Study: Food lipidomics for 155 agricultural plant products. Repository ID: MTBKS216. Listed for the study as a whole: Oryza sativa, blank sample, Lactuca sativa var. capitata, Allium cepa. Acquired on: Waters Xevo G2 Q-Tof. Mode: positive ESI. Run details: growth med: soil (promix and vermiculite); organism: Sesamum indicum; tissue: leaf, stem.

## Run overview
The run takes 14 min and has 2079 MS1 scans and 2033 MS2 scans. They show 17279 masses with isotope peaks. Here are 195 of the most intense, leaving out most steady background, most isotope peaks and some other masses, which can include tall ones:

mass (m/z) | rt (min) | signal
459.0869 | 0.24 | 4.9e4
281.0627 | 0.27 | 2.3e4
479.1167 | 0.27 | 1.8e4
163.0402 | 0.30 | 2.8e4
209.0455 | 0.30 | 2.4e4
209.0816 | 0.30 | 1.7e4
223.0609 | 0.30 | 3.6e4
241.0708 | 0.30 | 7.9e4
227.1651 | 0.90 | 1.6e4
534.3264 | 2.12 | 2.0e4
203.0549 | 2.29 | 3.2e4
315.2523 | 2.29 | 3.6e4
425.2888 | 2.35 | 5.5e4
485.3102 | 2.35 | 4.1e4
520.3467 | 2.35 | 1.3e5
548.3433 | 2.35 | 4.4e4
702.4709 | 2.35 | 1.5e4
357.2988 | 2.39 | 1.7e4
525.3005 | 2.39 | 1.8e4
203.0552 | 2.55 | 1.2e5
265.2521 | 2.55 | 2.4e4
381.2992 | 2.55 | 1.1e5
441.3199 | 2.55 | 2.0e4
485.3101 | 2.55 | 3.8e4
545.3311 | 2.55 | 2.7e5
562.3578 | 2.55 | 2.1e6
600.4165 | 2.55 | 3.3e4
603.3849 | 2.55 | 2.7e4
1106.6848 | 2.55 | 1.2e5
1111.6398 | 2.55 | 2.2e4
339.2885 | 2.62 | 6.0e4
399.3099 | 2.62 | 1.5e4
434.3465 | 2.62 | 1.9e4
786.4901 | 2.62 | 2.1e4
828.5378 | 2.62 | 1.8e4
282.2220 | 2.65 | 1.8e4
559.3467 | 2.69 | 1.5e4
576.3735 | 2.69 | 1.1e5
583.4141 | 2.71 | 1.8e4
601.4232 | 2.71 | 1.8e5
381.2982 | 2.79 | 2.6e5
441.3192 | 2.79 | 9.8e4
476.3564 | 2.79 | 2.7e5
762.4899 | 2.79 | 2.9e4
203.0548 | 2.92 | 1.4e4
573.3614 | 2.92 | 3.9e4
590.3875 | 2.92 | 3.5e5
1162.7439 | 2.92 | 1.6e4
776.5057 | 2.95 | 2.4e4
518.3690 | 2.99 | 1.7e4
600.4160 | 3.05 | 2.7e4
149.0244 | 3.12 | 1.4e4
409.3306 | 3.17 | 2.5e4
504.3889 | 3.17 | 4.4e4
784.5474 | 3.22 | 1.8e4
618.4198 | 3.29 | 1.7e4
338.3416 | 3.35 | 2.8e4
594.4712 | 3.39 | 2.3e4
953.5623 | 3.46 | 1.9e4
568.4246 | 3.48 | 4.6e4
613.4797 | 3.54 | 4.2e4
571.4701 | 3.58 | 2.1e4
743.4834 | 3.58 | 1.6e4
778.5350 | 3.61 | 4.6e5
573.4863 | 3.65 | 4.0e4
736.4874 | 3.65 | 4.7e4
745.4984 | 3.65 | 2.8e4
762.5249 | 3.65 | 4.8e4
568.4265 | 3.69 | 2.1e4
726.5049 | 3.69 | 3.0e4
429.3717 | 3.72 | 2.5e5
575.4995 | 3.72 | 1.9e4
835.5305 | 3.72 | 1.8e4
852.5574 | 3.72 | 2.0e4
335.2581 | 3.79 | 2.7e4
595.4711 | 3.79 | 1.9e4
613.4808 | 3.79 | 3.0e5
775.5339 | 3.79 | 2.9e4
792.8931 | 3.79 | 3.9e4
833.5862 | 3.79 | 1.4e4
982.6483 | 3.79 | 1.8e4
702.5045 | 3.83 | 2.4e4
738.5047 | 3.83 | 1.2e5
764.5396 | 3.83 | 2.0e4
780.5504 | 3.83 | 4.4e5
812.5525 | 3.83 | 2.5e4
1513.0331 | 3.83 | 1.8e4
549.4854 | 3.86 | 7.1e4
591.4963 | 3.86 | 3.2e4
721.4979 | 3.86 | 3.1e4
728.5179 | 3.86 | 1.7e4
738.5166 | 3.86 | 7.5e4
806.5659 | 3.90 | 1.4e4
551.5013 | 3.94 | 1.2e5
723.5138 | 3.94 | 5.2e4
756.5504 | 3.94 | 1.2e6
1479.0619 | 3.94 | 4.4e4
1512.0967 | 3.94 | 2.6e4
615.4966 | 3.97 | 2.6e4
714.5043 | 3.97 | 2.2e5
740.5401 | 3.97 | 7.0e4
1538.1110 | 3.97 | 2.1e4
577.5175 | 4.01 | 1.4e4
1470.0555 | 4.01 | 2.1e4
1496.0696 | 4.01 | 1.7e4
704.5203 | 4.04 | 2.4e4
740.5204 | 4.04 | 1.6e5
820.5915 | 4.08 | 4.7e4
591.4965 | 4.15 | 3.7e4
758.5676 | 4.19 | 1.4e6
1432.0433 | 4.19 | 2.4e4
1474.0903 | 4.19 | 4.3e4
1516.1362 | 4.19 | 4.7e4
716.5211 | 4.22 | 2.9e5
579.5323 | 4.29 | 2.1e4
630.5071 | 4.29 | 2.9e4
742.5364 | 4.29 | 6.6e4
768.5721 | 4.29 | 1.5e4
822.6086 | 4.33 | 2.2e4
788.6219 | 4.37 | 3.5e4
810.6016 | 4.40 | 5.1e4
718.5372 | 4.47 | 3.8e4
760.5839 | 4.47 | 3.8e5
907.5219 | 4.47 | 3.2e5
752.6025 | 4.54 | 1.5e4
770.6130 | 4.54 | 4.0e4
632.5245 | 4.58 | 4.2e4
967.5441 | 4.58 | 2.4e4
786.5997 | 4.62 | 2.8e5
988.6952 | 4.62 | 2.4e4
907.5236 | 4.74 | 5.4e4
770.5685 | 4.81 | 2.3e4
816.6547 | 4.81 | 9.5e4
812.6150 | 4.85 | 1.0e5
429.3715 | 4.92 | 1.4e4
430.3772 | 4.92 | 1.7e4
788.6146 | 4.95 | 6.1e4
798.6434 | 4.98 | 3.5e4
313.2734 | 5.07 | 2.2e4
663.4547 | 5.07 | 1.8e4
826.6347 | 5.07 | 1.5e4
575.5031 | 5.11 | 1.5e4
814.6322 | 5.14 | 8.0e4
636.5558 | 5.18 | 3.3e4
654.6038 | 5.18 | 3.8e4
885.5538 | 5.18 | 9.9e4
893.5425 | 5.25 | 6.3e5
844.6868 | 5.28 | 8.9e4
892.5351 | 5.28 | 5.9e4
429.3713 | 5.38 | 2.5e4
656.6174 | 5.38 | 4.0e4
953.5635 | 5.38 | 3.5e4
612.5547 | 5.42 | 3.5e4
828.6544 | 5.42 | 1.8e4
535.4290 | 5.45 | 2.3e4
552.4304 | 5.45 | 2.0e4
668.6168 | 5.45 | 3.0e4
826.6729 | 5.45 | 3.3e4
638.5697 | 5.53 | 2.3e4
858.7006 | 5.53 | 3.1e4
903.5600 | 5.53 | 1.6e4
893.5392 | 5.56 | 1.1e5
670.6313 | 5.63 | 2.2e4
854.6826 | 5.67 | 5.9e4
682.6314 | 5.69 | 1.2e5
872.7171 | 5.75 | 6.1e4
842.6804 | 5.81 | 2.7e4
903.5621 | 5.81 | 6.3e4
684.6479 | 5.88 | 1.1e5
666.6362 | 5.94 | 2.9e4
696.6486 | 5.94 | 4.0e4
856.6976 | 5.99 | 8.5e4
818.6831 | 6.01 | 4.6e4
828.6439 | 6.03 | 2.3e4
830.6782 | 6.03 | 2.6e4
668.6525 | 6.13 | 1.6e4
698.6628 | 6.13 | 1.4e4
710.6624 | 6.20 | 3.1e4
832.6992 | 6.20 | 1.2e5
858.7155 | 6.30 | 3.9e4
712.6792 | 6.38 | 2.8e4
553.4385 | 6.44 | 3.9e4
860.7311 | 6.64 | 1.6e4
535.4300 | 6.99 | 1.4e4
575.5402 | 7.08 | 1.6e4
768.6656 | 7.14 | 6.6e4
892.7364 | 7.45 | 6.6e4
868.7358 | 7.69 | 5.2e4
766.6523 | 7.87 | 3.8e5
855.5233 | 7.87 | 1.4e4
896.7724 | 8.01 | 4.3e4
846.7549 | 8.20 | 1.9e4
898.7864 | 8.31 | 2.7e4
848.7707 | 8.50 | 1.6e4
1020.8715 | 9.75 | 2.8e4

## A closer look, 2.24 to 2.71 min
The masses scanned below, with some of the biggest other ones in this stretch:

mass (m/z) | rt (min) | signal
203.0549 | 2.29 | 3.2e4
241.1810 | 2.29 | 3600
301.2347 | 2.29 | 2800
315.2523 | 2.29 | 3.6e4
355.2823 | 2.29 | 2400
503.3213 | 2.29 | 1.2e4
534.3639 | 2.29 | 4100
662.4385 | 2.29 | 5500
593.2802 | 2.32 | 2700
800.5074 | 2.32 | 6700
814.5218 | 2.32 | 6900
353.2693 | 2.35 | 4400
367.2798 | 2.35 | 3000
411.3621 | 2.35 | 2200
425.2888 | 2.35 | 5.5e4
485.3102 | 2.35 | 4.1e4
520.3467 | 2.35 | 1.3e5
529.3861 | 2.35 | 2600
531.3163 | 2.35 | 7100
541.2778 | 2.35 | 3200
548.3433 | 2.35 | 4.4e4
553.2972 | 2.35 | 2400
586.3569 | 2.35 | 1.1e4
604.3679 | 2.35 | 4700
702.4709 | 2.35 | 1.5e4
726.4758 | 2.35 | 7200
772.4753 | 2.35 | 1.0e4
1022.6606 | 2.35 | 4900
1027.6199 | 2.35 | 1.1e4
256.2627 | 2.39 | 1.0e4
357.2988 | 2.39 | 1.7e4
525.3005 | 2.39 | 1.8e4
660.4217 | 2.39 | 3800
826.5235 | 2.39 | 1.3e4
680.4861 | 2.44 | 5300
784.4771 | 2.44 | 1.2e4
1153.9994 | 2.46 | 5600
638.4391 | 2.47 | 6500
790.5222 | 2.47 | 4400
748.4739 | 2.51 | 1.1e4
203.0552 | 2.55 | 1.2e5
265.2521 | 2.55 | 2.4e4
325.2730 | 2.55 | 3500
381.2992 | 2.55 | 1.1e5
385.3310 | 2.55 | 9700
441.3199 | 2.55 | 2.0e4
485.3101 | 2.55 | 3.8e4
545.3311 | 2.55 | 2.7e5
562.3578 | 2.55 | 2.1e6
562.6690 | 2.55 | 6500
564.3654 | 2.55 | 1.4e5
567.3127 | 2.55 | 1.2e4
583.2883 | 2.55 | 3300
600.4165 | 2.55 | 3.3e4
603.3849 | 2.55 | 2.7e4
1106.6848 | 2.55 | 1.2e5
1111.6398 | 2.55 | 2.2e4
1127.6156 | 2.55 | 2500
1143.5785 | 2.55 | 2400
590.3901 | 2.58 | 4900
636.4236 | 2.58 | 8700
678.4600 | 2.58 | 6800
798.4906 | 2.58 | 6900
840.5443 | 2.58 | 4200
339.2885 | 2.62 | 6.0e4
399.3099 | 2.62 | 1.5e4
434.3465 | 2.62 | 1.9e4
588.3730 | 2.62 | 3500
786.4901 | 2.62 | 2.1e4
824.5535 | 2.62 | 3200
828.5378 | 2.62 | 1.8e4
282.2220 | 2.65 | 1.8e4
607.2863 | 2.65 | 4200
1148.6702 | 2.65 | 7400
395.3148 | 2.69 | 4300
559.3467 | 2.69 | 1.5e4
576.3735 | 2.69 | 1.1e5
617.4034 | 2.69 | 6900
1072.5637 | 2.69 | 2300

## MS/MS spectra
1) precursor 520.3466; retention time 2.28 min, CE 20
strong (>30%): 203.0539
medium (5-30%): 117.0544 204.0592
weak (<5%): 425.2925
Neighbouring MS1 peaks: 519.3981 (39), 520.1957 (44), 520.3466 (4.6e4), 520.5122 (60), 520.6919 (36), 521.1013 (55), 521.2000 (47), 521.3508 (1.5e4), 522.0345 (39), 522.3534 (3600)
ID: Ion formula probably C26H50NO9+. A better scan would help confirm this.

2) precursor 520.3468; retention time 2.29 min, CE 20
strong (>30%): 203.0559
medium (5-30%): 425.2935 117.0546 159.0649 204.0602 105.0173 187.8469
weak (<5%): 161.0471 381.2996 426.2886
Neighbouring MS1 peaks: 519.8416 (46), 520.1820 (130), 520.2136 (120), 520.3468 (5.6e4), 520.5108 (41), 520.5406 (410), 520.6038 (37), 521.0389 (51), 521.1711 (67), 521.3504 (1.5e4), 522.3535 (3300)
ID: Ion formula probably C26H50NO9+.
Assigned peaks: m/z 203.0559 C8H11O6+ | m/z 159.0649 C7H11O4+ | m/z 117.0546 C5H9O3+ | m/z 105.0173 C3H5O4+

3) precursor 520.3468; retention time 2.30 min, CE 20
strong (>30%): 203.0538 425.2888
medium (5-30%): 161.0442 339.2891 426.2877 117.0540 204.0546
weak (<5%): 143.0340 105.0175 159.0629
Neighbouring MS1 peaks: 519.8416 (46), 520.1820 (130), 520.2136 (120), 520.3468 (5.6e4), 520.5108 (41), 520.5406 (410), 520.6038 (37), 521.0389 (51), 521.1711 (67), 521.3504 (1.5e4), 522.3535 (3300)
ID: Likely formula C26H46O9 ([M+NH4]+, ion C26H50NO9+).

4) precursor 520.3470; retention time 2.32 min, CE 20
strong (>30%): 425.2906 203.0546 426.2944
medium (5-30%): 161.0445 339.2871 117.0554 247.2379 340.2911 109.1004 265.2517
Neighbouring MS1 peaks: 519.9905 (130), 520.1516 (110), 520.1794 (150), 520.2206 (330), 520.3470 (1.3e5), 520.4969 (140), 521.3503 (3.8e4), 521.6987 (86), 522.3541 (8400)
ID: Likely formula C26H46O9 ([M+NH4]+, ion C26H50NO9+).
Assigned peaks: m/z 425.2906 C24H41O6+ | m/z 265.2517 C18H33O+ | m/z 203.0546 C8H11O6+ | m/z 161.0445 C6H9O5+ | m/z 117.0554 C5H9O3+ | m/z 109.1004 C8H13+

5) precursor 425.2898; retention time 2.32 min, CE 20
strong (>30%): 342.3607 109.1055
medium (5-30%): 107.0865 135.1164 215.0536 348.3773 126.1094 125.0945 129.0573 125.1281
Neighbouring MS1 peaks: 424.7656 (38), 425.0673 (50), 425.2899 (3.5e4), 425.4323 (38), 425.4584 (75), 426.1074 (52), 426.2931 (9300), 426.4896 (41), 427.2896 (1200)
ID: Elutes with scan 3, whose fragments include this mass, so it may be a piece formed before the scan. Going by this scan only: Ion formula probably C24H41O6+.

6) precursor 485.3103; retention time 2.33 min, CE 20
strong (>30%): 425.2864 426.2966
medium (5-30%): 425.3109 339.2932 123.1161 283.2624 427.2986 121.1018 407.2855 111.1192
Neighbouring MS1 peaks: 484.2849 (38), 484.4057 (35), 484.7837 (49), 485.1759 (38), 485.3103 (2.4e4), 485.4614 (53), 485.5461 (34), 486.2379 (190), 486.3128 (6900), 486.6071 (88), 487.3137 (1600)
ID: Composition C26H45O8+; not identified further.

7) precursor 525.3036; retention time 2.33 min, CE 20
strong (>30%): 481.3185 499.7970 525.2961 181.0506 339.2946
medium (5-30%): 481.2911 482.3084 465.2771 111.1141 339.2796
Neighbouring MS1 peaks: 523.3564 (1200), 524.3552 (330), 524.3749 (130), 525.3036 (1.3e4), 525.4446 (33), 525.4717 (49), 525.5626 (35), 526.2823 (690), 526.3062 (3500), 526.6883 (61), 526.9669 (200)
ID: Appears at about the same time as scan 3, and together they fit one molecule, C26H46O9, as [M+NH4]+ there and [M+Na]+ here. The ion is then C26H46NaO9+.

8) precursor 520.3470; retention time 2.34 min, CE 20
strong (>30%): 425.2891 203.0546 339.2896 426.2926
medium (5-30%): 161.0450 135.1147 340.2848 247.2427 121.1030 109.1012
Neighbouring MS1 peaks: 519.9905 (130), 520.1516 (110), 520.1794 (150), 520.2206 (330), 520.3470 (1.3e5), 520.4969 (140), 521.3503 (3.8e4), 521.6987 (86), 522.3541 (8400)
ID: Likely formula C26H46O9 ([M+NH4]+, ion C26H50NO9+).
Assigned peaks: m/z 425.2891 C24H41O6+ | m/z 340.2848 C20H38NO3+ (C6H12O6 lost) | m/z 339.2896 C21H39O3+ (C5H11NO6 lost) | m/z 247.2427 C18H31+ | m/z 203.0546 C8H11O6+ | m/z 161.0450 C6H9O5+ | m/z 109.1012 C8H13+

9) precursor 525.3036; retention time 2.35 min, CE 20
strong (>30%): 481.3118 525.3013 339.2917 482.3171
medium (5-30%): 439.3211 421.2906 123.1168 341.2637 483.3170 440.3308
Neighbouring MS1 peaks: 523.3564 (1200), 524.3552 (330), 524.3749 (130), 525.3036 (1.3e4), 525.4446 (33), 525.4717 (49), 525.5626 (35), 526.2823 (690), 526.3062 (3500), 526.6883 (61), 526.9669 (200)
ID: Appears at about the same time as scan 3, and together they fit one molecule, C26H46O9, as [M+NH4]+ there and [M+Na]+ here. The ion is then C26H46NaO9+.
Assigned peaks: m/z 525.3013 C26H46NaO9+ precursor | m/z 481.3118 C25H46NaO7+ (CO2 lost) | m/z 421.2906 C23H42NaO5+ (C3H4O4 lost) | m/z 123.1168 C9H15+

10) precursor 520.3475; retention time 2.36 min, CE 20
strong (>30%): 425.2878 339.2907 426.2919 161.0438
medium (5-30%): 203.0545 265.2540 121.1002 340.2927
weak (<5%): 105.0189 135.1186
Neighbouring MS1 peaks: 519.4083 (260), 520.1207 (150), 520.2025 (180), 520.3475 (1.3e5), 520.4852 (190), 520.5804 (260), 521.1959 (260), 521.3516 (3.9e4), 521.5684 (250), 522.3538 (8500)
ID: Likely formula C26H46O9 ([M+NH4]+, ion C26H50NO9+).
Assigned peaks: m/z 425.2878 C24H41O6+ | m/z 339.2907 C21H39O3+ (C5H11NO6 lost) | m/z 265.2540 C18H33O+ | m/z 203.0545 C8H11O6+ | m/z 161.0438 C6H9O5+ | m/z 105.0189 C3H5O4+

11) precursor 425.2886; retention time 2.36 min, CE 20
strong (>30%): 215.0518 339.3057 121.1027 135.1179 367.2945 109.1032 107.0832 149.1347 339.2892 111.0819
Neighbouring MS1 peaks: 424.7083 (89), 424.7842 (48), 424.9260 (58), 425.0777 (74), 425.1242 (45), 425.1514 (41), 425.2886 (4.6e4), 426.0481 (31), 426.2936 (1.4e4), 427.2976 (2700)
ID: Comes out with scan 3, whose fragments include this mass, so it may be a piece formed before the scan. Without that clue: Precursor loses C3H2O3 to 339.2892.

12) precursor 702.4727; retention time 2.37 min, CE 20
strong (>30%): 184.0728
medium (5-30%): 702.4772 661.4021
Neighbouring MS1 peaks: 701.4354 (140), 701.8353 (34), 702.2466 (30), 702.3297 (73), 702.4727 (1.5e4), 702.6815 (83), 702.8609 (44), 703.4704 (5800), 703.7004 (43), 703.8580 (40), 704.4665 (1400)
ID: Probably PS O-31:3, C37H68NO9P, as [M+H]+.
Assigned peaks: m/z 702.4772 C37H69NO9P+ precursor | m/z 184.0728 C5H15NO4P+

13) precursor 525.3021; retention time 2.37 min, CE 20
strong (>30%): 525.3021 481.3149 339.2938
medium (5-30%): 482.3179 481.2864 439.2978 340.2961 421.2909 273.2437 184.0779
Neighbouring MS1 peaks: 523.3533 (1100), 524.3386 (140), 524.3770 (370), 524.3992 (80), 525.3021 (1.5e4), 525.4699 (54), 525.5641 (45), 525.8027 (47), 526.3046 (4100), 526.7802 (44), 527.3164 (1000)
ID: Appears at about the same time as scan 3, and the two masses fit one molecule, C26H46O9, as [M+NH4]+ there and [M+Na]+ here. That would make the ion C26H46NaO9+.

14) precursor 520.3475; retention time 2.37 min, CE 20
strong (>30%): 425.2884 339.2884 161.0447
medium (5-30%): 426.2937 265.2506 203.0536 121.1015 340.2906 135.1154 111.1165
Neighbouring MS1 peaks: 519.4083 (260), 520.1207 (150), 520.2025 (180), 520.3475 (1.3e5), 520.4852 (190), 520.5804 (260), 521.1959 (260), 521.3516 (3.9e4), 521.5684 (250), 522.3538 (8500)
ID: Likely formula C26H46O9 ([M+NH4]+, ion C26H50NO9+).
Assigned peaks: m/z 425.2884 C24H41O6+ | m/z 339.2884 C21H39O3+ (C5H11NO6 lost) | m/z 161.0447 C6H9O5+ | m/z 111.1165 C8H15+

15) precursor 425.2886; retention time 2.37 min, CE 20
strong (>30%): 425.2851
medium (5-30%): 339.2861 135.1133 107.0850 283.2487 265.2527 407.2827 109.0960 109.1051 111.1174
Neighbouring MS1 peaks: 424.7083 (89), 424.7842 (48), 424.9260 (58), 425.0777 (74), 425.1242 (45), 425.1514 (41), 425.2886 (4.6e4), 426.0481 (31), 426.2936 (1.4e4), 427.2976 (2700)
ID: Appears at about the same time as scan 3, which has this ion among its fragments, so it may be a piece broken off in the ion source. Going by this scan only: Low-mass fragments fit 111.1174 C8H15+, 107.0850 C8H11+.

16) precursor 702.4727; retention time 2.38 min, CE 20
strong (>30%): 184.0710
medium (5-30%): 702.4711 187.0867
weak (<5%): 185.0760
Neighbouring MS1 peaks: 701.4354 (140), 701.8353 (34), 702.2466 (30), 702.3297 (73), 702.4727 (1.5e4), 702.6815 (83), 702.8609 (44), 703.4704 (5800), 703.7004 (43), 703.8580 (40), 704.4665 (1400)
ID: Ion formula probably C37H69NO9P+. A better scan would help confirm this.

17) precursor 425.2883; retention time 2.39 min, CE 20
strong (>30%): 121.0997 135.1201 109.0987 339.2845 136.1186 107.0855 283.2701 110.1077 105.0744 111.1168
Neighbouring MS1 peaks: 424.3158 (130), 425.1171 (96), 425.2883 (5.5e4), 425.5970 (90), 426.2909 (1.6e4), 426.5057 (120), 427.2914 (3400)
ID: Elutes with scan 3, whose fragments include this mass, so it may be a piece broken off in the ion source. Going by this scan only: Low-mass fragments fit 111.1168 C8H15+, 107.0855 C8H11+.

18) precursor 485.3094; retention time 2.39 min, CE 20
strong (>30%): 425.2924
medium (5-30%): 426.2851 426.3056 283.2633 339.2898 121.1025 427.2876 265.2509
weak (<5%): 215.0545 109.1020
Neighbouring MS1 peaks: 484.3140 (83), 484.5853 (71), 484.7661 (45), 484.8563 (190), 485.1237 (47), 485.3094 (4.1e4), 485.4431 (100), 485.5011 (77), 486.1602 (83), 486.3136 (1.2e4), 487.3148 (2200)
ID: Composition C26H45O8+; not identified further. A better scan would help confirm this.

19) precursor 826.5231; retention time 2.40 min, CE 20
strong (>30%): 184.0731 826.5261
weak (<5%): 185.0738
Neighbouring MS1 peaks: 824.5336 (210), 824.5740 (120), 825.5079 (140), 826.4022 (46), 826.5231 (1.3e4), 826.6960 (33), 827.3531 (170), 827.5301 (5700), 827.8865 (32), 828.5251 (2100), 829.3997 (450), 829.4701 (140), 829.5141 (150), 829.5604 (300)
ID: Likely formula C44H76NO11P ([M+H]+, ion C44H77NO11P+). Class: Glycerophospholipids.
Assigned peaks: m/z 826.5261 C44H77NO11P+ precursor | m/z 184.0731 C5H15NO4P+

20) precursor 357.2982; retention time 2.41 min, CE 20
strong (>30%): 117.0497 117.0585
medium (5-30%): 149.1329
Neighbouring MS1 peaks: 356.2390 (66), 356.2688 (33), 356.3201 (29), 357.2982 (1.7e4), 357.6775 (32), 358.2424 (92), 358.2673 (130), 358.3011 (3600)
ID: Ion formula probably C21H41O4+. A better scan would help confirm this. Some main peaks are unassigned, so the spectrum may be mixed.

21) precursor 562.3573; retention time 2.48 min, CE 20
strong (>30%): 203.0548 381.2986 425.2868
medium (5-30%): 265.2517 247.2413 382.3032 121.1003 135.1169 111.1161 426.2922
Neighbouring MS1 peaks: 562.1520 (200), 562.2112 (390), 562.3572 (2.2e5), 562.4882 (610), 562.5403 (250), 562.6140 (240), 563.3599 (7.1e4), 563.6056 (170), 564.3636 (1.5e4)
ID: Likely formula C28H48O10 ([M+NH4]+, ion C28H52NO10+). Class: Carboxylic acids and derivatives.
Assigned peaks: m/z 381.2986 C23H41O4+ (C5H11NO6 lost) | m/z 265.2517 C18H33O+ | m/z 247.2413 C18H31+ | m/z 203.0548 C8H11O6+ | m/z 135.1169 C10H15+ | m/z 111.1161 C8H15+

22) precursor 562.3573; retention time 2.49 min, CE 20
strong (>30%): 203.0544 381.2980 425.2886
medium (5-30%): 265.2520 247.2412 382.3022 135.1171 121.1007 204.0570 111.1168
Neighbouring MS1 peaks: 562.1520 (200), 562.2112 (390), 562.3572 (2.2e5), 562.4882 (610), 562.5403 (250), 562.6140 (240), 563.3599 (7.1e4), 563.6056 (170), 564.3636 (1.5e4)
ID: Likely formula C28H48O10 ([M+NH4]+, ion C28H52NO10+). Class: Carboxylic acids and derivatives.
Assigned peaks: m/z 425.2886 C24H41O6+ (C4H11NO4 lost) | m/z 265.2520 C18H33O+ | m/z 247.2412 C18H31+ | m/z 203.0544 C8H11O6+ | m/z 135.1171 C10H15+ | m/z 111.1168 C8H15+

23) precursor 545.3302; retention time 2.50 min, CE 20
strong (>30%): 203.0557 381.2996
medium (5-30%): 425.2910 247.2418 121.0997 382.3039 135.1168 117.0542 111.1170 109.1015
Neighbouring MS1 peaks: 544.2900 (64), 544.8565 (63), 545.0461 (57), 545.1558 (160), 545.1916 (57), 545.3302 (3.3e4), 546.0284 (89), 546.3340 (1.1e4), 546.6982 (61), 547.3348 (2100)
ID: Appears at about the same time as scan 21, and the two masses fit one molecule, C28H48O10, as [M+NH4]+ there and [M+H]+ here. The ion is then C28H49O10+.
Assigned peaks: m/z 425.2910 C24H41O6+ (C4H8O4 lost) | m/z 381.2996 C23H41O4+ (C5H8O6 lost) | m/z 247.2418 C18H31+ | m/z 203.0557 C8H11O6+ | m/z 135.1168 C10H15+ | m/z 117.0542 C5H9O3+ | m/z 111.1170 C8H15+ | m/z 109.1015 C8H13+

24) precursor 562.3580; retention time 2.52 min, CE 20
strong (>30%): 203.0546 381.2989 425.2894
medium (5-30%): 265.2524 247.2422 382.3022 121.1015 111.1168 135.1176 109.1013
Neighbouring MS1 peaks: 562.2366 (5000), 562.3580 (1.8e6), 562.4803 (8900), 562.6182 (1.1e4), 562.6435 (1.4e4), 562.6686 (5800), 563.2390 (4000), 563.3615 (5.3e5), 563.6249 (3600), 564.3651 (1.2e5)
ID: Likely formula C28H48O10 ([M+NH4]+, ion C28H52NO10+). Class: Carboxylic acids and derivatives.
Assigned peaks: m/z 425.2894 C24H41O6+ (C4H11NO4 lost) | m/z 381.2989 C23H41O4+ (C5H11NO6 lost) | m/z 265.2524 C18H33O+ | m/z 247.2422 C18H31+ | m/z 203.0546 C8H11O6+ | m/z 135.1176 C10H15+ | m/z 111.1168 C8H15+ | m/z 109.1013 C8H13+

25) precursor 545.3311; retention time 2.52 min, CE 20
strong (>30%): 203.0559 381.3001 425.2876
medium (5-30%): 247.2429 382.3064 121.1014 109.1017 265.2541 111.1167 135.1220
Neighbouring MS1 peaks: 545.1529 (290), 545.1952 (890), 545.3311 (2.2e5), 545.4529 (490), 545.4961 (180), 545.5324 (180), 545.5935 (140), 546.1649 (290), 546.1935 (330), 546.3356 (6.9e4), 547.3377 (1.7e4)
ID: Comes out with scan 21, and together they fit one molecule, C28H48O10, as [M+NH4]+ there and [M+H]+ here. That would make the ion C28H49O10+.
Assigned peaks: m/z 381.3001 C23H41O4+ (C5H8O6 lost) | m/z 247.2429 C18H31+ | m/z 203.0559 C8H11O6+ | m/z 111.1167 C8H15+ | m/z 109.1017 C8H13+

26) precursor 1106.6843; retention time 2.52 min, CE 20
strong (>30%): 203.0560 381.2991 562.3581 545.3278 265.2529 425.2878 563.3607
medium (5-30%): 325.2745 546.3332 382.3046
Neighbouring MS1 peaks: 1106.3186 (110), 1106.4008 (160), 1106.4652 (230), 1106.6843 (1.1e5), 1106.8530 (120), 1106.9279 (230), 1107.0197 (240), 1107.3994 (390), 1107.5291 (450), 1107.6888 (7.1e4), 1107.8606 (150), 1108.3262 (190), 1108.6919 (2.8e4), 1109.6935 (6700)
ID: Elutes with scan 21, and the two masses fit one molecule, C28H48O10, as [M+NH4]+ there and [2M+NH4]+ here. So this ion is probably C56H100NO20+.
Assigned peaks: m/z 425.2878 C24H41O6+ | m/z 381.2991 C23H41O4+ | m/z 325.2745 C20H37O3+ | m/z 265.2529 C18H33O+ | m/z 203.0560 C8H11O6+

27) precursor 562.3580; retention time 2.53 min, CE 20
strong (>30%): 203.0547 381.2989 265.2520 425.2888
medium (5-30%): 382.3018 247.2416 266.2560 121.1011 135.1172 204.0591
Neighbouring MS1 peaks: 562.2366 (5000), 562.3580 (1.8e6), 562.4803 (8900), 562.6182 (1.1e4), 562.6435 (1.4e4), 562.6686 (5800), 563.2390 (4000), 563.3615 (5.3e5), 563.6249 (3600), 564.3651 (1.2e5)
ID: Likely formula C28H48O10 ([M+NH4]+, ion C28H52NO10+).
Assigned peaks: m/z 425.2888 C24H41O6+ (C4H11NO4 lost) | m/z 381.2989 C23H41O4+ (C5H11NO6 lost) | m/z 265.2520 C18H33O+ | m/z 247.2416 C18H31+ | m/z 203.0547 C8H11O6+ | m/z 135.1172 C10H15+

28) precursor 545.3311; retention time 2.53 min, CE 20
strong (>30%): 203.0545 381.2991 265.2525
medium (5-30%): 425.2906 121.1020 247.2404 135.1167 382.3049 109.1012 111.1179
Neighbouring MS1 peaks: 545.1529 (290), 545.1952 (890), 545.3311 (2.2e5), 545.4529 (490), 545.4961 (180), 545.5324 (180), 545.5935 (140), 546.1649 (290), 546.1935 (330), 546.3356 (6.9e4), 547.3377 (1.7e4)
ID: Comes out with scan 21, and the two masses fit one molecule, C28H48O10, as [M+NH4]+ there and [M+H]+ here. The ion is then C28H49O10+.
Assigned peaks: m/z 425.2906 C24H41O6+ (C4H8O4 lost) | m/z 381.2991 C23H41O4+ (C5H8O6 lost) | m/z 265.2525 C18H33O+ | m/z 203.0545 C8H11O6+ | m/z 135.1167 C10H15+ | m/z 109.1012 C8H13+

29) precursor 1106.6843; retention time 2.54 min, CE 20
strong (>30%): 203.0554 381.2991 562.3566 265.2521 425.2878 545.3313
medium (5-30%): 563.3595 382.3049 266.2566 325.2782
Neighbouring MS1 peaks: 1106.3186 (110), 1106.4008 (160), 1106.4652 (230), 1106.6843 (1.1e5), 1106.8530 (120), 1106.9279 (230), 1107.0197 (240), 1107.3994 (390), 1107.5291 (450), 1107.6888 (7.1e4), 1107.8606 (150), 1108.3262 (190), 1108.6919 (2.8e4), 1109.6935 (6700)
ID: Appears at about the same time as scan 21, and together they fit one molecule, C28H48O10, as [M+NH4]+ there and [2M+NH4]+ here. That would make the ion C56H100NO20+.
Assigned peaks: m/z 425.2878 C24H41O6+ | m/z 381.2991 C23H41O4+ | m/z 265.2521 C18H33O+ | m/z 203.0554 C8H11O6+

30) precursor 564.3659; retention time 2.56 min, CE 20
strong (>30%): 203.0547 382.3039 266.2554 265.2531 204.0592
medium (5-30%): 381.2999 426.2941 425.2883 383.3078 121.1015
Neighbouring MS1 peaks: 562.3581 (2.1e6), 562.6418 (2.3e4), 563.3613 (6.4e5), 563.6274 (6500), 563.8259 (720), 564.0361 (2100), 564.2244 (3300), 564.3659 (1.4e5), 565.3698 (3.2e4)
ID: No annotation.

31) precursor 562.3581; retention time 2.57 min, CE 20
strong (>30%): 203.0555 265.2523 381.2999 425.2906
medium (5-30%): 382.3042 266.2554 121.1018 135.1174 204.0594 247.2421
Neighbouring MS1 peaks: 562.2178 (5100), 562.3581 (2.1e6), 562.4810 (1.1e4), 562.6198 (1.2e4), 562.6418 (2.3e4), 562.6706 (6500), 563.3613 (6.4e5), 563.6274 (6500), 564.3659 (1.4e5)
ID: Likely formula C28H48O10 ([M+NH4]+, ion C28H52NO10+). Class: Carboxylic acids and derivatives.
Assigned peaks: m/z 425.2906 C24H41O6+ (C4H11NO4 lost) | m/z 381.2999 C23H41O4+ (C5H11NO6 lost) | m/z 265.2523 C18H33O+ | m/z 247.2421 C18H31+ | m/z 203.0555 C8H11O6+ | m/z 135.1174 C10H15+

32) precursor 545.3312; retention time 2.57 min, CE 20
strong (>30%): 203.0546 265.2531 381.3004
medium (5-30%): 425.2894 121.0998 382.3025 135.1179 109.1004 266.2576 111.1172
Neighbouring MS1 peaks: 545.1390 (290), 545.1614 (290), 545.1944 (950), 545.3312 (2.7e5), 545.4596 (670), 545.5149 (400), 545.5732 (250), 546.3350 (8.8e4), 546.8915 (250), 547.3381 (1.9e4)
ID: Appears at about the same time as scan 21, and the two masses fit one molecule, C28H48O10, as [M+NH4]+ there and [M+H]+ here. That would make the ion C28H49O10+.
Assigned peaks: m/z 425.2894 C24H41O6+ (C4H8O4 lost) | m/z 381.3004 C23H41O4+ (C5H8O6 lost) | m/z 265.2531 C18H33O+ | m/z 203.0546 C8H11O6+ | m/z 111.1172 C8H15+ | m/z 109.1004 C8H13+

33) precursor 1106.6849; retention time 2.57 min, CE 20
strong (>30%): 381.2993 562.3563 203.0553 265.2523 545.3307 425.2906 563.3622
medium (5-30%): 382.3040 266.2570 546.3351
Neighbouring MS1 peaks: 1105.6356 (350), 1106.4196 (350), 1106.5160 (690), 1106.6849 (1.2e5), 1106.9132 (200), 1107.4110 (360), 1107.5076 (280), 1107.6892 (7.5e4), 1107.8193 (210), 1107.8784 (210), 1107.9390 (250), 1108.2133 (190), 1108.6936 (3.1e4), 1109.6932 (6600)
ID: Appears at about the same time as scan 21, and the two masses fit one molecule, C28H48O10, as [M+NH4]+ there and [2M+NH4]+ here. So this ion is probably C56H100NO20+.
Assigned peaks: m/z 425.2906 C24H41O6+ | m/z 381.2993 C23H41O4+ | m/z 265.2523 C18H33O+ | m/z 203.0553 C8H11O6+

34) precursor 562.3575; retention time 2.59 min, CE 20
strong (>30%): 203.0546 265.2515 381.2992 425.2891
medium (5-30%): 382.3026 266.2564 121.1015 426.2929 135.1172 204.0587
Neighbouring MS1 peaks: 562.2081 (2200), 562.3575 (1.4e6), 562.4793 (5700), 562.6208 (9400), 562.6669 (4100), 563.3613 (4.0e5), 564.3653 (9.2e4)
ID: Likely formula C28H48O10 ([M+NH4]+, ion C28H52NO10+). Class: Carboxylic acids and derivatives.
Assigned peaks: m/z 425.2891 C24H41O6+ (C4H11NO4 lost) | m/z 381.2992 C23H41O4+ (C5H11NO6 lost) | m/z 265.2515 C18H33O+ | m/z 203.0546 C8H11O6+ | m/z 135.1172 C10H15+

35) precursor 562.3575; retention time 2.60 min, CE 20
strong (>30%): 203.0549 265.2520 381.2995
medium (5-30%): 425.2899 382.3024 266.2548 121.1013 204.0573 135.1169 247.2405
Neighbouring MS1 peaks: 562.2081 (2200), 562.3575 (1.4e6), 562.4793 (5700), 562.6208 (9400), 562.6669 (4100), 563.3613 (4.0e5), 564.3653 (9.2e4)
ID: Likely formula C28H48O10 ([M+NH4]+, ion C28H52NO10+). Class: Carboxylic acids and derivatives.
Assigned peaks: m/z 425.2899 C24H41O6+ (C4H11NO4 lost) | m/z 381.2995 C23H41O4+ (C5H11NO6 lost) | m/z 265.2520 C18H33O+ | m/z 203.0549 C8H11O6+ | m/z 135.1169 C10H15+

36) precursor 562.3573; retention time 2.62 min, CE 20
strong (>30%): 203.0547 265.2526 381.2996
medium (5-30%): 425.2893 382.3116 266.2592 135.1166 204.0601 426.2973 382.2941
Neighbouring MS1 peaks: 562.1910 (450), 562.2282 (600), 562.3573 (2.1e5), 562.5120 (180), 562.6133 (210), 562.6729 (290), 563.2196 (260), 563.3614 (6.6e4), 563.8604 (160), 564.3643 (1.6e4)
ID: Likely formula C28H48O10 ([M+NH4]+, ion C28H52NO10+).
Assigned peaks: m/z 425.2893 C24H41O6+ (C4H11NO4 lost) | m/z 382.3116 C26H40NO+ | m/z 382.2941 C22H40NO4+ (C6H12O6 lost) | m/z 381.2996 C23H41O4+ (C5H11NO6 lost) | m/z 265.2526 C18H33O+ | m/z 203.0547 C8H11O6+ | m/z 135.1166 C10H15+

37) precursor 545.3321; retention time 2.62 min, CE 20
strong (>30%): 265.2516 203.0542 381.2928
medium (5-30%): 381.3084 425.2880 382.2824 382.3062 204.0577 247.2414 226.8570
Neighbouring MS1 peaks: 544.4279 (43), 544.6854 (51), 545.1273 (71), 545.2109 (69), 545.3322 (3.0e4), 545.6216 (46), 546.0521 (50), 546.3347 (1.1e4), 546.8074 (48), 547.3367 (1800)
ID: Comes out with scan 21, and the two masses fit one molecule, C28H48O10, as [M+NH4]+ there and [M+H]+ here. The ion is then C28H49O10+.
Assigned peaks: m/z 425.2880 C24H41O6+ (C4H8O4 lost) | m/z 265.2516 C18H33O+ | m/z 247.2414 C18H31+ | m/z 203.0542 C8H11O6+

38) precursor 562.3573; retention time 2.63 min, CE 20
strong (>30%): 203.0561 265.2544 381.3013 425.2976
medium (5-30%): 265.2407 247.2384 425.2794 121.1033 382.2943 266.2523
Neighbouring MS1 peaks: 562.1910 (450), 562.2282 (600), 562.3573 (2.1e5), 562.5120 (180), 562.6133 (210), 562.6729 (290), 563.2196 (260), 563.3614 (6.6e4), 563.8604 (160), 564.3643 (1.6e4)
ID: Composition C28H52NO10+; not identified further. Class: Carboxylic acids and derivatives.
Assigned peaks: m/z 382.2943 C22H40NO4+ (C6H12O6 lost) | m/z 381.3013 C23H41O4+ (C5H11NO6 lost) | m/z 203.0561 C8H11O6+

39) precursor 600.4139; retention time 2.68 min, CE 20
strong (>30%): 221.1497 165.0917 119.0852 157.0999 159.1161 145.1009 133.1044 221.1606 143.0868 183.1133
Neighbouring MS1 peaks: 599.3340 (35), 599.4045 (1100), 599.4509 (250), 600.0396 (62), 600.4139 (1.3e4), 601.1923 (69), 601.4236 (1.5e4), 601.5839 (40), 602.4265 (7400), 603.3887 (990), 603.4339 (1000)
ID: Low-mass fragments fit 165.0917 C10H13O2+, 159.1161 C12H15+, 145.1009 C11H13+, 119.0852 C9H11+.

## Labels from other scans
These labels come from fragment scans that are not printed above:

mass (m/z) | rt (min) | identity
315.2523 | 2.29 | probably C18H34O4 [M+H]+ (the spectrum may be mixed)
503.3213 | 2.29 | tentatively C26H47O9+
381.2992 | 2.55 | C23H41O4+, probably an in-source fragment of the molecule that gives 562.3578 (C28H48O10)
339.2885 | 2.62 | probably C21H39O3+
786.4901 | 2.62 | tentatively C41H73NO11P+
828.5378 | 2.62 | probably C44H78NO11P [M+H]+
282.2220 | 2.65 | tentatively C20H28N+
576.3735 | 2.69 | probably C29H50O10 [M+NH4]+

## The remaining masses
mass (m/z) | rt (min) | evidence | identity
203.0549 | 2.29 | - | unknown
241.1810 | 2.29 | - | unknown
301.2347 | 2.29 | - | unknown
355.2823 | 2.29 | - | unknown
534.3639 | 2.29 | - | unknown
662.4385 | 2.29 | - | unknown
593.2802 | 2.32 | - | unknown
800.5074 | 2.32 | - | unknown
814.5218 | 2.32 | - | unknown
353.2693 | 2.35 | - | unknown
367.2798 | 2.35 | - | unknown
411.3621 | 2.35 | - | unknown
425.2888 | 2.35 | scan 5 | tentatively C24H41O6+
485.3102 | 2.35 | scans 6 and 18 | probably C26H45O8+
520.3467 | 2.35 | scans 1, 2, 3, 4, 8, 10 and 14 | probably C26H46O9 [M+NH4]+
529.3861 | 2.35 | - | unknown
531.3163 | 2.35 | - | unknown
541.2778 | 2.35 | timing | probably [M+K]+ of the molecule that gives 520.3467 (C26H46O9)
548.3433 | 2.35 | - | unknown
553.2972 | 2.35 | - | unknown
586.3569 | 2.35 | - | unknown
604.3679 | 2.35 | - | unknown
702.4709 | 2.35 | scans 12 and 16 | likely PS O-31:3, C37H68NO9P [M+H]+
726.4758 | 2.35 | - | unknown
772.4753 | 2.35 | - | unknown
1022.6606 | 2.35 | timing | probably [2M+NH4]+ of the molecule that gives 520.3467 (C26H46O9)
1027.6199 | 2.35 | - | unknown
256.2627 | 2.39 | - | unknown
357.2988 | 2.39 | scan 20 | tentatively C21H41O4+ (the spectrum may be mixed)
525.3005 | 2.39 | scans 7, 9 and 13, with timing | probably [M+Na]+ of the molecule that gives 520.3467 (C26H46O9)
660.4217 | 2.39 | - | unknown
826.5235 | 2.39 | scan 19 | probably C44H76NO11P [M+H]+
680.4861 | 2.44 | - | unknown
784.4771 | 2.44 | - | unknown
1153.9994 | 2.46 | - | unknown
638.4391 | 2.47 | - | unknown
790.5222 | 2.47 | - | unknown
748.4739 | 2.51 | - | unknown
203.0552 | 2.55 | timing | probably an in-source fragment of the molecule that gives 562.3578 (C28H48O10)
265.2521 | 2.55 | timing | probably an in-source fragment of the molecule that gives 562.3578 (C28H48O10)
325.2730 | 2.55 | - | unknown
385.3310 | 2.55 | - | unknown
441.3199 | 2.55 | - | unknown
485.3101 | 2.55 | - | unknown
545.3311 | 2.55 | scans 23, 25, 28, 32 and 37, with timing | probably [M+H]+ of the molecule that gives 562.3578 (C28H48O10)
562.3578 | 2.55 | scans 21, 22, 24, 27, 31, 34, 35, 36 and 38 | probably C28H48O10 [M+NH4]+
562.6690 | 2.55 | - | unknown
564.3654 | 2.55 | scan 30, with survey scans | probably an isotope peak of 562.3578
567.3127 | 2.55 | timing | probably [M+Na]+ of the molecule that gives 562.3578 (C28H48O10)
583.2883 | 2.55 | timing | probably [M+K]+ of the molecule that gives 562.3578 (C28H48O10)
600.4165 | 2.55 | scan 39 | unknown
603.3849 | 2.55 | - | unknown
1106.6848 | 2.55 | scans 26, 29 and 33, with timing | probably [2M+NH4]+ of the molecule that gives 562.3578 (C28H48O10)
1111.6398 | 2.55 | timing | probably [2M+Na]+ of the molecule that gives 562.3578 (C28H48O10)
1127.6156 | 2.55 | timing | probably [2M+K]+ of the molecule that gives 562.3578 (C28H48O10)
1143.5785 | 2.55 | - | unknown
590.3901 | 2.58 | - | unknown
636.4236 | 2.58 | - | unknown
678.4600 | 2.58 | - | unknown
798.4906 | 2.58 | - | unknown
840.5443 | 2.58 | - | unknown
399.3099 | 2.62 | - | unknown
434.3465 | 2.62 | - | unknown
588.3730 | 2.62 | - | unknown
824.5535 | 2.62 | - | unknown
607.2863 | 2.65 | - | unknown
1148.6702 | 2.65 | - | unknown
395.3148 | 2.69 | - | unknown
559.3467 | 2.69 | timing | probably [M+H]+ of the molecule that gives 576.3735 (C29H50O10)
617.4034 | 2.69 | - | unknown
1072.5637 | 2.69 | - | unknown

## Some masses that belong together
- At 2.35 min, 4 masses probably come from one molecule, C26H46O9: 520.3467 [M+NH4]+, 525.3005 [M+Na]+, 541.2778 [M+K]+ and 1022.6606 [2M+NH4]+.
- At 2.55 min, 10 masses probably come from one molecule, C28H48O10: 562.3578 [M+NH4]+, 545.3311 [M+H]+, 567.3127 [M+Na]+, 583.2883 [M+K]+, 1111.6398 [2M+Na]+, 1106.6848 [2M+NH4]+, 1127.6156 [2M+K]+, 203.0552 fragment, 265.2521 fragment and 381.2992 fragment.
- At 2.69 min, 2 masses probably come from one molecule, C29H50O10: 576.3735 [M+NH4]+ and 559.3467 [M+H]+.